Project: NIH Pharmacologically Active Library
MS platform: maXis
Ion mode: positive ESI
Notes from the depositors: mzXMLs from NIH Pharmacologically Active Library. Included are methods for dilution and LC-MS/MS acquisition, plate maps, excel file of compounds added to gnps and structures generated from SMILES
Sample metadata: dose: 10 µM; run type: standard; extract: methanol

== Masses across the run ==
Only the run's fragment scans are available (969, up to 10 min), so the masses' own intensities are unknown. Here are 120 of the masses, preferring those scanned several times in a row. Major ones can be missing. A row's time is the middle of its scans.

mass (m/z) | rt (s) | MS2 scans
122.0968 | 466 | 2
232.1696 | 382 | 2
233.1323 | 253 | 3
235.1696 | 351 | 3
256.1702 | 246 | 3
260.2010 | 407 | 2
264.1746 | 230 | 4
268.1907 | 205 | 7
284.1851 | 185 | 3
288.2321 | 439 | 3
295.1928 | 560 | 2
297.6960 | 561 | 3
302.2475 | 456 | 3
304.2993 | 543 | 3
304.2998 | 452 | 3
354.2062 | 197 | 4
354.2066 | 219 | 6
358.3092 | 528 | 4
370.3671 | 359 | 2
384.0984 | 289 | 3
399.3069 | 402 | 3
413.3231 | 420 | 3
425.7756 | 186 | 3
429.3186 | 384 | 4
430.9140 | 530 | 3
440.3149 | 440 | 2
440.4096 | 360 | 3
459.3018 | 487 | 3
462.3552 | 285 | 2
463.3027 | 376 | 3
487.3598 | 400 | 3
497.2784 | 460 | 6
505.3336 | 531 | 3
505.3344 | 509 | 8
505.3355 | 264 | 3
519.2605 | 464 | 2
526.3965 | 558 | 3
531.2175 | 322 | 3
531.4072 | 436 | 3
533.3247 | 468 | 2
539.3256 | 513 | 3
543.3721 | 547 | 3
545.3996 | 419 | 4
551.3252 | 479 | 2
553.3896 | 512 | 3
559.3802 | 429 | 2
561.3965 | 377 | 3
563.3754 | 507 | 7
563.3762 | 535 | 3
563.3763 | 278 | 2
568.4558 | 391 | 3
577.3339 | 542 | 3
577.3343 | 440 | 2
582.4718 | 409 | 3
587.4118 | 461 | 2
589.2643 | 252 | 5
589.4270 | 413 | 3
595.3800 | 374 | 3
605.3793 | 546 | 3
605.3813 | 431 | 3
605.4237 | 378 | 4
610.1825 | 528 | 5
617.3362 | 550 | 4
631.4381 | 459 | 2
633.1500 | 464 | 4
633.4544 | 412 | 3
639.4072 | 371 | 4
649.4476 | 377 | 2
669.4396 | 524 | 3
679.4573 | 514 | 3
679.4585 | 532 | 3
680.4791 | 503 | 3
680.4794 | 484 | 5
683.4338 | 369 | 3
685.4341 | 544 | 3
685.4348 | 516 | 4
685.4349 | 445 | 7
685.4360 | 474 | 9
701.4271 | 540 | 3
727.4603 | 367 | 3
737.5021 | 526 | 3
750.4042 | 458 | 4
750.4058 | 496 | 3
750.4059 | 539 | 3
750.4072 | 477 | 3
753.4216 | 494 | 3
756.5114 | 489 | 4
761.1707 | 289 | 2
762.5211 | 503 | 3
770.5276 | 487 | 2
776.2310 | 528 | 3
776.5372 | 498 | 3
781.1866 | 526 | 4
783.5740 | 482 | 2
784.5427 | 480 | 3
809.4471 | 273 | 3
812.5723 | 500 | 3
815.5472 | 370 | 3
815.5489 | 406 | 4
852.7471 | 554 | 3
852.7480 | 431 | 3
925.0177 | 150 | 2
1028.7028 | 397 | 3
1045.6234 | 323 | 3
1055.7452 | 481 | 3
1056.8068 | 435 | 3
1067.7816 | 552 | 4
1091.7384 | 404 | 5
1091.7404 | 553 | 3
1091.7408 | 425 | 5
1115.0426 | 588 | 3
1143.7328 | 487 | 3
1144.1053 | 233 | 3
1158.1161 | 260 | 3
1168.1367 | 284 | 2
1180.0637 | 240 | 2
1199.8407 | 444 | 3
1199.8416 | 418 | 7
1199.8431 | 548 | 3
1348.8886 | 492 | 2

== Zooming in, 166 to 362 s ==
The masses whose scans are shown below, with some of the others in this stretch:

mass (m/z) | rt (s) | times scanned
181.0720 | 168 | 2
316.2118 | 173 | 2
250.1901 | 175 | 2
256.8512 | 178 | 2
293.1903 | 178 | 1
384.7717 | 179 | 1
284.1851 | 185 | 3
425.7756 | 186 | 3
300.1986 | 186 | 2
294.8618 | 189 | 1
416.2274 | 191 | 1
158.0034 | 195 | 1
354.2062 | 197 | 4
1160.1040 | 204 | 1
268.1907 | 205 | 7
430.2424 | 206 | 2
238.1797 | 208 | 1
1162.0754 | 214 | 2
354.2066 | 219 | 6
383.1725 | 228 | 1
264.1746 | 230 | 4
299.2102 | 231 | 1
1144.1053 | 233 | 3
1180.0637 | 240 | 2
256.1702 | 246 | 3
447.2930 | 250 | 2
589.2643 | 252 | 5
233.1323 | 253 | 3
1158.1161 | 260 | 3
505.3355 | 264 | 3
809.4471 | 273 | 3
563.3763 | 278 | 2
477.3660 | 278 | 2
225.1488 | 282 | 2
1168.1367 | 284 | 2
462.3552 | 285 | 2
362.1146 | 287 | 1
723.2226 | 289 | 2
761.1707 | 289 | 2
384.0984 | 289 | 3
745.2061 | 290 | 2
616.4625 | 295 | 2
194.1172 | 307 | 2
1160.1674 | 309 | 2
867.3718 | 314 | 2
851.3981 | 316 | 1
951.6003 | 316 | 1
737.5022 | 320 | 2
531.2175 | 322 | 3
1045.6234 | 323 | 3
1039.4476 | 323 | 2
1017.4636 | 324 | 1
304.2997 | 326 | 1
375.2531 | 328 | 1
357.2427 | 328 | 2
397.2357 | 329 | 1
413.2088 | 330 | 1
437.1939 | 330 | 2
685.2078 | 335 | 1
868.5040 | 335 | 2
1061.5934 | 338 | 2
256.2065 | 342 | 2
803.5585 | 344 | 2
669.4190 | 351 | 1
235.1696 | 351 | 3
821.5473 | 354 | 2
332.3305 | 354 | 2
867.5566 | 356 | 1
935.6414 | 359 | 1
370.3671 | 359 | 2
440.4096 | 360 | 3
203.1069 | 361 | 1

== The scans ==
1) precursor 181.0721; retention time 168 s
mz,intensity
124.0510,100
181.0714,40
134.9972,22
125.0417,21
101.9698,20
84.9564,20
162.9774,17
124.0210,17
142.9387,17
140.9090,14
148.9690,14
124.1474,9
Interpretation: Tentatively Theophylline, Cn1c(=O)c2[nH]cnc2n(C)c1=O (C7H8N4O2, [M+H]+). Much of the strong signal is not assigned to this ion.

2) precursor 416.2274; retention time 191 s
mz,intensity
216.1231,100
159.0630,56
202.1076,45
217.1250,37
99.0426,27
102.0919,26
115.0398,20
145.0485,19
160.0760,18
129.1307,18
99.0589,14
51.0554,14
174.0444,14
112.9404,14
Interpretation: Ion C20H34NO8+, likely [M+H]+ of C20H33NO8; structure open. Confidence 0.90.
Annotated peaks: m/z 99.0426 C5H7O2+; m/z 102.0919 C5H12NO+; m/z 115.0398 C5H7O3+; m/z 145.0485 C6H9O4+; m/z 159.0630 C7H11O4+; m/z 160.0760 C10H10NO+; m/z 202.1076 C9H16NO4+; m/z 216.1231 C10H18NO4+
Ranked candidates for C20H33NO8 [M+H]+: COC(=O)CCC(=O)OCCN1C(C)(C)CC(OC(=O)CCC(=O)O)CC1(C)C (in silico): 17%; other: 83%

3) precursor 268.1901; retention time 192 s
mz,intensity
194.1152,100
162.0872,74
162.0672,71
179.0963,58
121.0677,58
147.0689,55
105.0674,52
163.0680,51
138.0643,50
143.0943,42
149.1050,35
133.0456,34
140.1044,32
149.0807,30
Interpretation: Tentatively Butaxamine, COc1ccc(OC)c(C(O)C(C)NC(C)(C)C)c1 (C15H25NO3, [M+H]+). Much of the strong signal is not assigned to this ion.

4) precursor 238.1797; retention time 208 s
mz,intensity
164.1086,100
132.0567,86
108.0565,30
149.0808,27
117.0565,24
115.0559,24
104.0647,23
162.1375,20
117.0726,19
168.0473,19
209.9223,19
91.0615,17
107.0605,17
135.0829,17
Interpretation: Ion C14H24NO2+, likely [M+H]+ of C14H23NO2; structure open. Much of the strong signal is not assigned to this ion.

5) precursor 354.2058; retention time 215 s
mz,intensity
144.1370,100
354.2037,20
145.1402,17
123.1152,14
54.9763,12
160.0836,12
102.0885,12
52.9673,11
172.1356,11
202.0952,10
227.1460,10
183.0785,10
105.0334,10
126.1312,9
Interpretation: The ion is C22H28NO3+. Confidence 1.00. Class: Benzene and substituted derivatives.
Annotated peaks: m/z 105.0334 C7H5O+; m/z 123.1152 C9H15+; m/z 144.1370 C8H18NO+; m/z 183.0785 C13H11O+ loss of C9H17NO2; m/z 354.2037 precursor

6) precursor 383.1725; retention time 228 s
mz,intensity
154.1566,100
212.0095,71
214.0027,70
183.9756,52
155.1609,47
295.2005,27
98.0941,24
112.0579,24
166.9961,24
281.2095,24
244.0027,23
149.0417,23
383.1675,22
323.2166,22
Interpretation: [M+H]+ of C19H27ClN2O4: CCCCN1CCC(COC(=O)c2cc(Cl)c(N)c3c2OCCO3)CC1. Much of the strong signal is not assigned to this ion.

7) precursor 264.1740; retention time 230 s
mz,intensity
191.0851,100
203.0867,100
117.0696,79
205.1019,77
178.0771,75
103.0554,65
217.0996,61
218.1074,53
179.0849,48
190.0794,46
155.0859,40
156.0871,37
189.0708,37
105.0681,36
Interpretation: The ion is C19H22N+. Confidence 1.00. Class: Dibenzocycloheptenes.
Annotated peaks: m/z 103.0554 C8H7+ loss of C11H15N; m/z 105.0681 C8H9+ loss of C11H13N; m/z 117.0696 C9H9+ loss of C10H13N; m/z 155.0859 C12H11+ loss of C7H11N; m/z 179.0849 C14H11+ loss of C5H11N; m/z 191.0851 C15H11+ loss of C4H11N; m/z 205.1019 C16H13+ loss of C3H9N

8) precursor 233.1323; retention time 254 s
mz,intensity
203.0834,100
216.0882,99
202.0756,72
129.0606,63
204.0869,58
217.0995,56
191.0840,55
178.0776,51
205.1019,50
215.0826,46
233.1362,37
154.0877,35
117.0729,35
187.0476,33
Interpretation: Ion formula probably C18H17+. Much of the strong signal is not assigned to this ion.

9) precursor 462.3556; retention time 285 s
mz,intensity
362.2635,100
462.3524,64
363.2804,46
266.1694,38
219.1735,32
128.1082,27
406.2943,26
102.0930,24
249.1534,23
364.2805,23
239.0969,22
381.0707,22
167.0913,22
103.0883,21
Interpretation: Ion formula probably C28H48NO4+. This scan alone may not settle the call. Much of the strong signal is not assigned to this ion.

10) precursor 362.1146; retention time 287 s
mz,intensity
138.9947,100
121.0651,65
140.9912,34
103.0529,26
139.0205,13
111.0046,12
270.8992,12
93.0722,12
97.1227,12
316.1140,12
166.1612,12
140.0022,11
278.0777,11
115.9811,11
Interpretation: The ion is C19H21ClNO4+. Confidence 0.99. Class: Benzene and substituted derivatives.
Annotated peaks: m/z 103.0529 C8H7+; m/z 121.0651 C8H9O+; m/z 138.9947 C7H4ClO+

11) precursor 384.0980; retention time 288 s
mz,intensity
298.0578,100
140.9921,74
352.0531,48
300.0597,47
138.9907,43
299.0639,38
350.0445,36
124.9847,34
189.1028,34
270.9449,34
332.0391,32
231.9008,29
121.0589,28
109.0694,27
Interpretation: The ion is C19H20ClNNaO4+. Another ion of the same compound would help confirm this.

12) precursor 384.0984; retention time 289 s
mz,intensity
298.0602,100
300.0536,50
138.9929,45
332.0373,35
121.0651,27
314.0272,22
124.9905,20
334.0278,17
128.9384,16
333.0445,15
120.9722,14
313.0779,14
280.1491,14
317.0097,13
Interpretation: Tentatively bezafibrate, CC(C)(Oc1ccc(CCNC(=O)c2ccc(Cl)cc2)cc1)C(=O)O (C19H20ClNO4, [M+Na]+). Confidence 0.61.
Annotated peaks: m/z 121.0651 C8H9O+
Ranked candidates for C19H20ClNO4 [M+Na]+: bezafibrate, CC(C)(Oc1ccc(CCNC(=O)c2ccc(Cl)cc2)cc1)C(=O)O: 61%; other: 39%

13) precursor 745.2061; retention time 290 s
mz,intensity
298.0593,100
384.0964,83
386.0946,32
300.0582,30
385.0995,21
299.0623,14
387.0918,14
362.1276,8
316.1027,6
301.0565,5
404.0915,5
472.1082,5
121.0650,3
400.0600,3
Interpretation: Appears at about the same time as scan 12, and the two masses fit one molecule, C19H20ClNO4, as [M+Na]+ there and [2M+Na]+ here. Tentatively bezafibrate, CC(C)(Oc1ccc(CCNC(=O)c2ccc(Cl)cc2)cc1)C(=O)O (C19H20ClNO4, [2M+Na]+). Another ion of the same compound would help confirm this. Confidence 0.54.

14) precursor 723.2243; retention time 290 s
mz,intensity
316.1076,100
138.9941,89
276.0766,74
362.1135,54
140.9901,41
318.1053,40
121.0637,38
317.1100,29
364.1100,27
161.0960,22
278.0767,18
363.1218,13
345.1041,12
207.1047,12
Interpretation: Elutes with scan 12, and the two masses fit one molecule, C19H20ClNO4, as [M+Na]+ there and [2M+H]+ here. Likely bezafibrate, CC(C)(Oc1ccc(CCNC(=O)c2ccc(Cl)cc2)cc1)C(=O)O or a close isomer (C19H20ClNO4, [2M+H]+). Another ion of the same compound would help confirm this. Confidence 0.73.
Annotated peaks: m/z 121.0637 C8H9O+; m/z 138.9941 C7H4ClO+; m/z 161.0960 C11H13O+; m/z 278.0767 C11H17ClNO5+; m/z 318.1053 C21H17ClN+

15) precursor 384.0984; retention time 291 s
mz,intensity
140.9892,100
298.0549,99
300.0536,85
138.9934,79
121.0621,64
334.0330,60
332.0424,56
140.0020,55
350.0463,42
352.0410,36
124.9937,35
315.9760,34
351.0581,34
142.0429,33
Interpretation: Comes out with scan 14, and the two masses fit one molecule, C19H20ClNO4, as [2M+H]+ there and [M+Na]+ here. That would make the ion C19H20ClNNaO4+.
Annotated peaks: m/z 121.0621 C6H10NaO+; m/z 142.0429 C7H9ClN+

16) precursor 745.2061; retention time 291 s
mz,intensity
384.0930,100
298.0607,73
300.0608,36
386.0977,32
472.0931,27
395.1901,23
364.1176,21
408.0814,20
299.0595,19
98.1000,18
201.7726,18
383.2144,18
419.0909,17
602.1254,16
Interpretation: Comes out with scan 14, and the two masses fit one molecule, C19H20ClNO4, as [2M+H]+ there and [2M+Na]+ here. Tentatively bezafibrate, CC(C)(Oc1ccc(CCNC(=O)c2ccc(Cl)cc2)cc1)C(=O)O (C19H20ClNO4, [2M+Na]+). Another ion of the same compound would help confirm this. Confidence 0.55.

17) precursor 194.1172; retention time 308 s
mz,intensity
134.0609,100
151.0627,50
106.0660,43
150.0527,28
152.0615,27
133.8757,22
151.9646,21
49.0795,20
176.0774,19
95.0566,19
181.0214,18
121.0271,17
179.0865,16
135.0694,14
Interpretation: Ion C11H16NO2+, likely [M+H]+ of C11H15NO2; structure open. Confidence 0.82.
Annotated peaks: m/z 106.0660 C7H8N+ loss of C4H8O2; m/z 121.0271 C7H5O2+ loss of C4H11N; m/z 134.0609 C8H8NO+ loss of C3H8O; m/z 150.0527 C8H8NO2+ loss of C3H8
Ranked candidates for C11H15NO2 [M+H]+: Ethyl 4-(dimethylamino)benzoate, CCOC(=O)c1ccc(N(C)C)cc1: 38%; m-Cumenyl methylcarbamate, CNC(=O)Oc1cccc(C(C)C)c1: 10%; other: 52%

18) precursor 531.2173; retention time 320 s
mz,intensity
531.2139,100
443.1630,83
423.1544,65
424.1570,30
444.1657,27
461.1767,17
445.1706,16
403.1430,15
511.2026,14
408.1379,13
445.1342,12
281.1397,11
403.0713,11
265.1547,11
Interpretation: Tentatively difluprednate, CCCC(=O)OC1(C(=O)COC(C)=O)CCC2C3CC(F)C4=CC(=O)C=CC4(C)C3(F)C(O)CC21C (C27H34F2O7, [M+Na]+). Confidence 0.61.
Ranked candidates for C27H34F2O7 [M+Na]+: difluprednate, CCCC(=O)OC1(C(=O)COC(C)=O)CCC2C3CC(F)C4=CC(=O)C=CC4(C)C3(F)C(O)CC21C: 61%; other: 39%

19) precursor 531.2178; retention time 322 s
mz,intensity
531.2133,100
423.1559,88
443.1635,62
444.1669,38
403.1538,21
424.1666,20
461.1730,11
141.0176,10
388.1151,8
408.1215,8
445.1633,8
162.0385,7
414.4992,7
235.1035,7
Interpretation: Tentatively difluprednate, CCCC(=O)OC1(C(=O)COC(C)=O)CCC2C3CC(F)C4=CC(=O)C=CC4(C)C3(F)C(O)CC21C (C27H34F2O7, [M+Na]+). Confidence 0.61.
Ranked candidates for C27H34F2O7 [M+Na]+: difluprednate, CCCC(=O)OC1(C(=O)COC(C)=O)CCC2C3CC(F)C4=CC(=O)C=CC4(C)C3(F)C(O)CC21C: 61%; CCCC(=O)OC1CC2C3CC(F)C4=CC(=O)C=CC4(C)C3(F)C(O)CC2(C)C1C(=O)COC(C)=O: 4%; other: 35%

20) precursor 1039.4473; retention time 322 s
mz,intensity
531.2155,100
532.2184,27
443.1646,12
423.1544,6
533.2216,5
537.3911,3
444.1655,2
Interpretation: Appears at about the same time as scan 18, and together they fit one molecule, C27H34F2O7, as [M+Na]+ there and [2M+Na]+ here. The ion is then C54H68F4NaO14+.

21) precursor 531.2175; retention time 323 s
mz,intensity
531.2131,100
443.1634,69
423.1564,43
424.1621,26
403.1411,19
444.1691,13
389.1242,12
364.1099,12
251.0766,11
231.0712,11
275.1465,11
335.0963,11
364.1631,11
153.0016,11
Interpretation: Tentatively difluprednate, CCCC(=O)OC1(C(=O)COC(C)=O)CCC2C3CC(F)C4=CC(=O)C=CC4(C)C3(F)C(O)CC21C (C27H34F2O7, [M+Na]+). Confidence 0.61.
Annotated peaks: m/z 335.0963 C14H17F2O7+ loss of C13H17Na; m/z 531.2131 precursor
Ranked candidates for C27H34F2O7 [M+Na]+: difluprednate, CCCC(=O)OC1(C(=O)COC(C)=O)CCC2C3CC(F)C4=CC(=O)C=CC4(C)C3(F)C(O)CC21C: 61%; other: 39%

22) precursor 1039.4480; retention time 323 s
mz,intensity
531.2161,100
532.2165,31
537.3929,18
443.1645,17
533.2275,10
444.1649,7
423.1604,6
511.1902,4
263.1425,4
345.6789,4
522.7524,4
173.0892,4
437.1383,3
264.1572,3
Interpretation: Elutes with scan 18, and the two masses fit one molecule, C27H34F2O7, as [M+Na]+ there and [2M+Na]+ here. The ion is then C54H68F4NaO14+.

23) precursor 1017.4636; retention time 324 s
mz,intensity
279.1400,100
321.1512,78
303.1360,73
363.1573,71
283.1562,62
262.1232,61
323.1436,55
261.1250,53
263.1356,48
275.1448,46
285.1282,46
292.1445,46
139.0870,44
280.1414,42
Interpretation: Tentatively difluprednate, CCCC(=O)OC1(C(=O)COC(C)=O)CCC2C3CC(F)C4=CC(=O)C=CC4(C)C3(F)C(O)CC21C or a related isomer (C27H34F2O7, [2M+H]+). Another ion of the same compound would help confirm this. Confidence 0.68.

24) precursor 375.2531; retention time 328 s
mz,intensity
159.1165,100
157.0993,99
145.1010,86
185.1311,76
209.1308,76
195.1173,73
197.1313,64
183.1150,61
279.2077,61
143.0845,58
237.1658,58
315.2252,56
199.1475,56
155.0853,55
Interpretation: The ion is C23H35O4+. Confidence 0.99. Class: Steroids and steroid derivatives.
Annotated peaks: m/z 143.0845 C11H11+; m/z 145.1010 C11H13+; m/z 155.0853 C12H11+; m/z 157.0993 C12H13+; m/z 159.1165 C12H15+; m/z 183.1150 C14H15+ loss of C9H20O4; m/z 185.1311 C14H17+ loss of C9H18O4; m/z 195.1173 C15H15+; m/z 197.1313 C15H17+ loss of C8H18O4; m/z 199.1475 C15H19+ loss of C8H16O4; m/z 279.2077 C21H27+
Ranked candidates for C23H34O4 [M+H]+: 21-acetoxypregnenolone, CC(=O)OCC(=O)C1CCC2C3CC=C4CC(O)CCC4(C)C3CCC12C: 25%; CC(=O)OCC12CCC3C(CC=C4CC(O)CCC43C)C1CCC2C(C)=O: 4%; CC(=O)OC1CCC2(C)C(CCC3C4CCC(C(C)=O)C4(C)CC(=O)C32)C1: 4%; other: 67%

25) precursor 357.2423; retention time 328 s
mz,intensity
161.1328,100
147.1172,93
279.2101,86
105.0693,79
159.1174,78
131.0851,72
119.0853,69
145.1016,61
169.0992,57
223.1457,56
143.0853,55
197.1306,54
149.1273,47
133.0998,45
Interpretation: Ion formula probably C23H33O3+. Confidence 0.69.
Annotated peaks: m/z 105.0693 C8H9+; m/z 119.0853 C9H11+; m/z 131.0851 C10H11+; m/z 133.0998 C10H13+; m/z 143.0853 C11H11+; m/z 145.1016 C11H13+; m/z 147.1172 C11H15+; m/z 159.1174 C12H15+ loss of C11H18O3; m/z 161.1328 C12H17+ loss of C11H16O3; m/z 169.0992 C13H13+ loss of C10H20O3; m/z 197.1306 C15H17+ loss of C8H16O3; m/z 223.1457 C17H19+ loss of C6H14O3; m/z 279.2101 C21H27+ loss of C2H6O3
Ranked candidates for C23H32O3 [M+H]+: 16-Dehydropregnenolone acetate, CC(=O)OC1CCC2(C)C(=CCC3C2CCC2(C)C(C(C)=O)=CCC32)C1: 10%; other: 90%

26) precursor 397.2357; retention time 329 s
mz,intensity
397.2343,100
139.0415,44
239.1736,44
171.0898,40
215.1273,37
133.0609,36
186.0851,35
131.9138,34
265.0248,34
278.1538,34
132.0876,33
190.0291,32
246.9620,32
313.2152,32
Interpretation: The ion is C23H34NaO4+. Another ion of the same compound would help confirm this. Much of the strong signal is not assigned to this ion.

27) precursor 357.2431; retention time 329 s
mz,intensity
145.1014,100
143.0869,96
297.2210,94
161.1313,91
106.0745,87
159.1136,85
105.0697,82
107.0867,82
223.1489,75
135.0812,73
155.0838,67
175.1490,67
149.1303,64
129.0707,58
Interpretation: Ion formula probably C23H33O3+. Confidence 0.87.
Annotated peaks: m/z 105.0697 C8H9+; m/z 107.0867 C8H11+; m/z 129.0707 C10H9+; m/z 135.0812 C9H11O+; m/z 143.0869 C11H11+; m/z 145.1014 C11H13+; m/z 149.1303 C11H17+; m/z 155.0838 C12H11+; m/z 161.1313 C12H17+ loss of C11H16O3; m/z 175.1490 C13H19+ loss of C10H14O3; m/z 223.1489 C17H19+ loss of C6H14O3; m/z 297.2210 C21H29O+ loss of C2H4O2
Ranked candidates for C23H32O3 [M+H]+: 16-Dehydropregnenolone acetate, CC(=O)OC1CCC2(C)C(=CCC3C2CCC2(C)C(C(C)=O)=CCC32)C1: 14%; 20-oxopregna-5,14-dien-3-yl acetate, CC(=O)OC1CCC2(C)C(=CCC3C4=CCC(C(C)=O)C4(C)CCC32)C1: 7%; CC(=O)OC1CCC2(C)C(=C(C)CC3C4CC=C(C=O)C4(C)CCC32)C1: 7%; C=C1OCC23CCC4C(CC=C5CC(OC(C)=O)CCC54C)C2CCC13: 5%; CC(=O)OC1CCC2(C)C(=CCC3C2CCC2(C)C(C)=C(C=O)CC32)C1: 5%; other: 62%

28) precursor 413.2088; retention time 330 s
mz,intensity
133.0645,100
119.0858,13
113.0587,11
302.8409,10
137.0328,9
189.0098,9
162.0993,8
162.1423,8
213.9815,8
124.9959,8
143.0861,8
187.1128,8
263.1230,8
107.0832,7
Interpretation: Ion formula probably C23H34KO4+. Another ion of the same compound would help confirm this. Confidence 0.89.
Annotated peaks: m/z 113.0587 C6H9O2+; m/z 119.0858 C9H11+; m/z 133.0645 C9H9O+; m/z 143.0861 C11H11+; m/z 187.1128 C13H15O+

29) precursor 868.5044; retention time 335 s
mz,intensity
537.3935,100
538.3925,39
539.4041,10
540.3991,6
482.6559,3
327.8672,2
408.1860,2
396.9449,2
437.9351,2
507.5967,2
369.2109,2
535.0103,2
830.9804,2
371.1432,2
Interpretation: Ion formula probably C45H74NO15+. Confidence 0.69.
Annotated peaks: m/z 539.4041 C35H55O4+

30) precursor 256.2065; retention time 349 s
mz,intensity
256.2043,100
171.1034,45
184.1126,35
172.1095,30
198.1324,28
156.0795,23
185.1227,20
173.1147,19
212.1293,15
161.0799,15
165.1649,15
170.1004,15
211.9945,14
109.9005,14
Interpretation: Ion formula probably C18H26N+. Much of the strong signal is not assigned to this ion.

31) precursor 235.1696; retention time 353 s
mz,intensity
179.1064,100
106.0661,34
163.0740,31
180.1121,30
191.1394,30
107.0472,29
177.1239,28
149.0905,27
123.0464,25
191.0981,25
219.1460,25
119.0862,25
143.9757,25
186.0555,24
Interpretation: Ion formula probably C15H23O2+. Much of the strong signal is not assigned to this ion.

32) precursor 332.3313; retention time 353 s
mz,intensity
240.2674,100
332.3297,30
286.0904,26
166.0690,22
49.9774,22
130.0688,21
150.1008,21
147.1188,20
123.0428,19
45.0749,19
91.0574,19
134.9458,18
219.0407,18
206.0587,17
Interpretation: Tentatively Benzyl-dimethyl-tetradecylammonium, CCCCCCCCCCCCCC[N+](C)(C)Cc1ccccc1 or a related isomer (C23H42N, [M]+). Much of the strong signal is not assigned to this ion.

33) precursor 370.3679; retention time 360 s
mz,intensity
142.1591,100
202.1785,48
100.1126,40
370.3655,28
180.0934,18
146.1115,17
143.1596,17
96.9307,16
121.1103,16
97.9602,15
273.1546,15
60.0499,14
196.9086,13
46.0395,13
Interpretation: Ion formula probably C23H48NO2+. Much of the strong signal is not assigned to this ion.

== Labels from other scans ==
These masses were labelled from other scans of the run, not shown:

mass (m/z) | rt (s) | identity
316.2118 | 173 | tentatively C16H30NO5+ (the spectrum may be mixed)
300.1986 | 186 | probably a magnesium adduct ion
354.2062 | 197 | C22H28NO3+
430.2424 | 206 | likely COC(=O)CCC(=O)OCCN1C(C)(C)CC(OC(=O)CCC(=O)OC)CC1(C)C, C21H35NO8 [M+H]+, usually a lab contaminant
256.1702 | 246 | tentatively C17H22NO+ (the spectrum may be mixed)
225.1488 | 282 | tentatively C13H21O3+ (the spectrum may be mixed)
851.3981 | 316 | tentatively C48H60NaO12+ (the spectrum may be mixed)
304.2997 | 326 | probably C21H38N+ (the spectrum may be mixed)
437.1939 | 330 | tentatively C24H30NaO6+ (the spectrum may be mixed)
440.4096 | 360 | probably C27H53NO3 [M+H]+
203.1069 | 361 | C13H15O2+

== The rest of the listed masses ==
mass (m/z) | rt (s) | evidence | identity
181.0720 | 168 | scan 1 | tentatively Theophylline, C7H8N4O2 [M+H]+ (the spectrum may be mixed)
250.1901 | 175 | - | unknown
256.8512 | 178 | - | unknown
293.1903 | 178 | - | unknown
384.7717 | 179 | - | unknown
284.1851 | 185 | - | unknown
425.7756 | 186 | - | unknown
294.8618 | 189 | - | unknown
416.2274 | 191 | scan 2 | probably C20H33NO8 [M+H]+
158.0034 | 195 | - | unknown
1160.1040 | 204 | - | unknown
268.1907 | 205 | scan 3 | tentatively Butaxamine, C15H25NO3 [M+H]+ (the spectrum may be mixed)
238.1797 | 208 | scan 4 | probably C14H23NO2 [M+H]+ (the spectrum may be mixed)
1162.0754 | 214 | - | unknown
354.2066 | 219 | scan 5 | C22H28NO3+
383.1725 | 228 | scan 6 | likely CCCCN1CCC(COC(=O)c2cc(Cl)c(N)c3c2OCCO3)CC1, C19H27ClN2O4 [M+H]+ (the spectrum may be mixed)
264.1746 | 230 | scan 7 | C19H22N+
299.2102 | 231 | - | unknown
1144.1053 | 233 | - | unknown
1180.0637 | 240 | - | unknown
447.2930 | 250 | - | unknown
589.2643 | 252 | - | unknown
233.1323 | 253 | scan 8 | tentatively C18H17+ (the spectrum may be mixed)
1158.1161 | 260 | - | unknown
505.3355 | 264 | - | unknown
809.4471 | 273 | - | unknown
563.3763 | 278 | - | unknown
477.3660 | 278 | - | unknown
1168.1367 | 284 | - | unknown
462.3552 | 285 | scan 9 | tentatively C28H48NO4+ (the spectrum may be mixed)
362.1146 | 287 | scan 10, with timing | probably [M+H]+ of the molecule that gives 723.2226 (likely bezafibrate or an isomer)
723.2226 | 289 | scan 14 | likely bezafibrate or an isomer, C19H20ClNO4 [2M+H]+
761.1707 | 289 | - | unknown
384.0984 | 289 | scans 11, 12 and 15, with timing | probably [M+Na]+ of the molecule that gives 723.2226 (likely bezafibrate or an isomer)
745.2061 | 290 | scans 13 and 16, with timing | probably [2M+Na]+ of the molecule that gives 723.2226 (likely bezafibrate or an isomer)
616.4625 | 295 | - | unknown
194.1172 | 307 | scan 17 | probably C11H15NO2 [M+H]+
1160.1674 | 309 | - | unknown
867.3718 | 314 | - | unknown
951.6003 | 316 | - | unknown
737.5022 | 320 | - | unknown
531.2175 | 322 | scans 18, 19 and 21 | tentatively difluprednate, C27H34F2O7 [M+Na]+
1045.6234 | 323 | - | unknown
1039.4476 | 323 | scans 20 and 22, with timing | probably [2M+Na]+ of the molecule that gives 531.2175 (tentatively difluprednate)
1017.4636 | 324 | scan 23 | tentatively difluprednate or an isomer, C27H34F2O7 [2M+H]+
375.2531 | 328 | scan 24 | C23H35O4+
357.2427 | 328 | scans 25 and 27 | tentatively C23H33O3+
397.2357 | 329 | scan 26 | probably C23H34NaO4+ (the spectrum may be mixed)
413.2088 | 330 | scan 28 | tentatively C23H34KO4+
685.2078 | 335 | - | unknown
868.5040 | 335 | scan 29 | tentatively C45H74NO15+
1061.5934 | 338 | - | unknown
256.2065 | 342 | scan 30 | tentatively C18H26N+ (the spectrum may be mixed)
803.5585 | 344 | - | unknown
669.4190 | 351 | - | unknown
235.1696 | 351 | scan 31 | tentatively C15H23O2+ (the spectrum may be mixed)
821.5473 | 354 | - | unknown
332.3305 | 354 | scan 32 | tentatively Benzyl-dimethyl-tetradecylammonium or an isomer, C23H42N [M]+ (the spectrum may be mixed), usually a lab contaminant
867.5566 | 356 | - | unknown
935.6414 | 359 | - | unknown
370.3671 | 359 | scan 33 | tentatively C23H48NO2+ (the spectrum may be mixed)

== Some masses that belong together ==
- At 289 s, 4 masses probably come from one molecule, likely bezafibrate or an isomer (C19H20ClNO4): 723.2226 [2M+H]+, 362.1146 [M+H]+, 384.0984 [M+Na]+ and 745.2061 [2M+Na]+.
- At 322 s, 2 masses probably come from one molecule, tentatively difluprednate (C27H34F2O7): 531.2175 [M+Na]+ and 1039.4476 [2M+Na]+.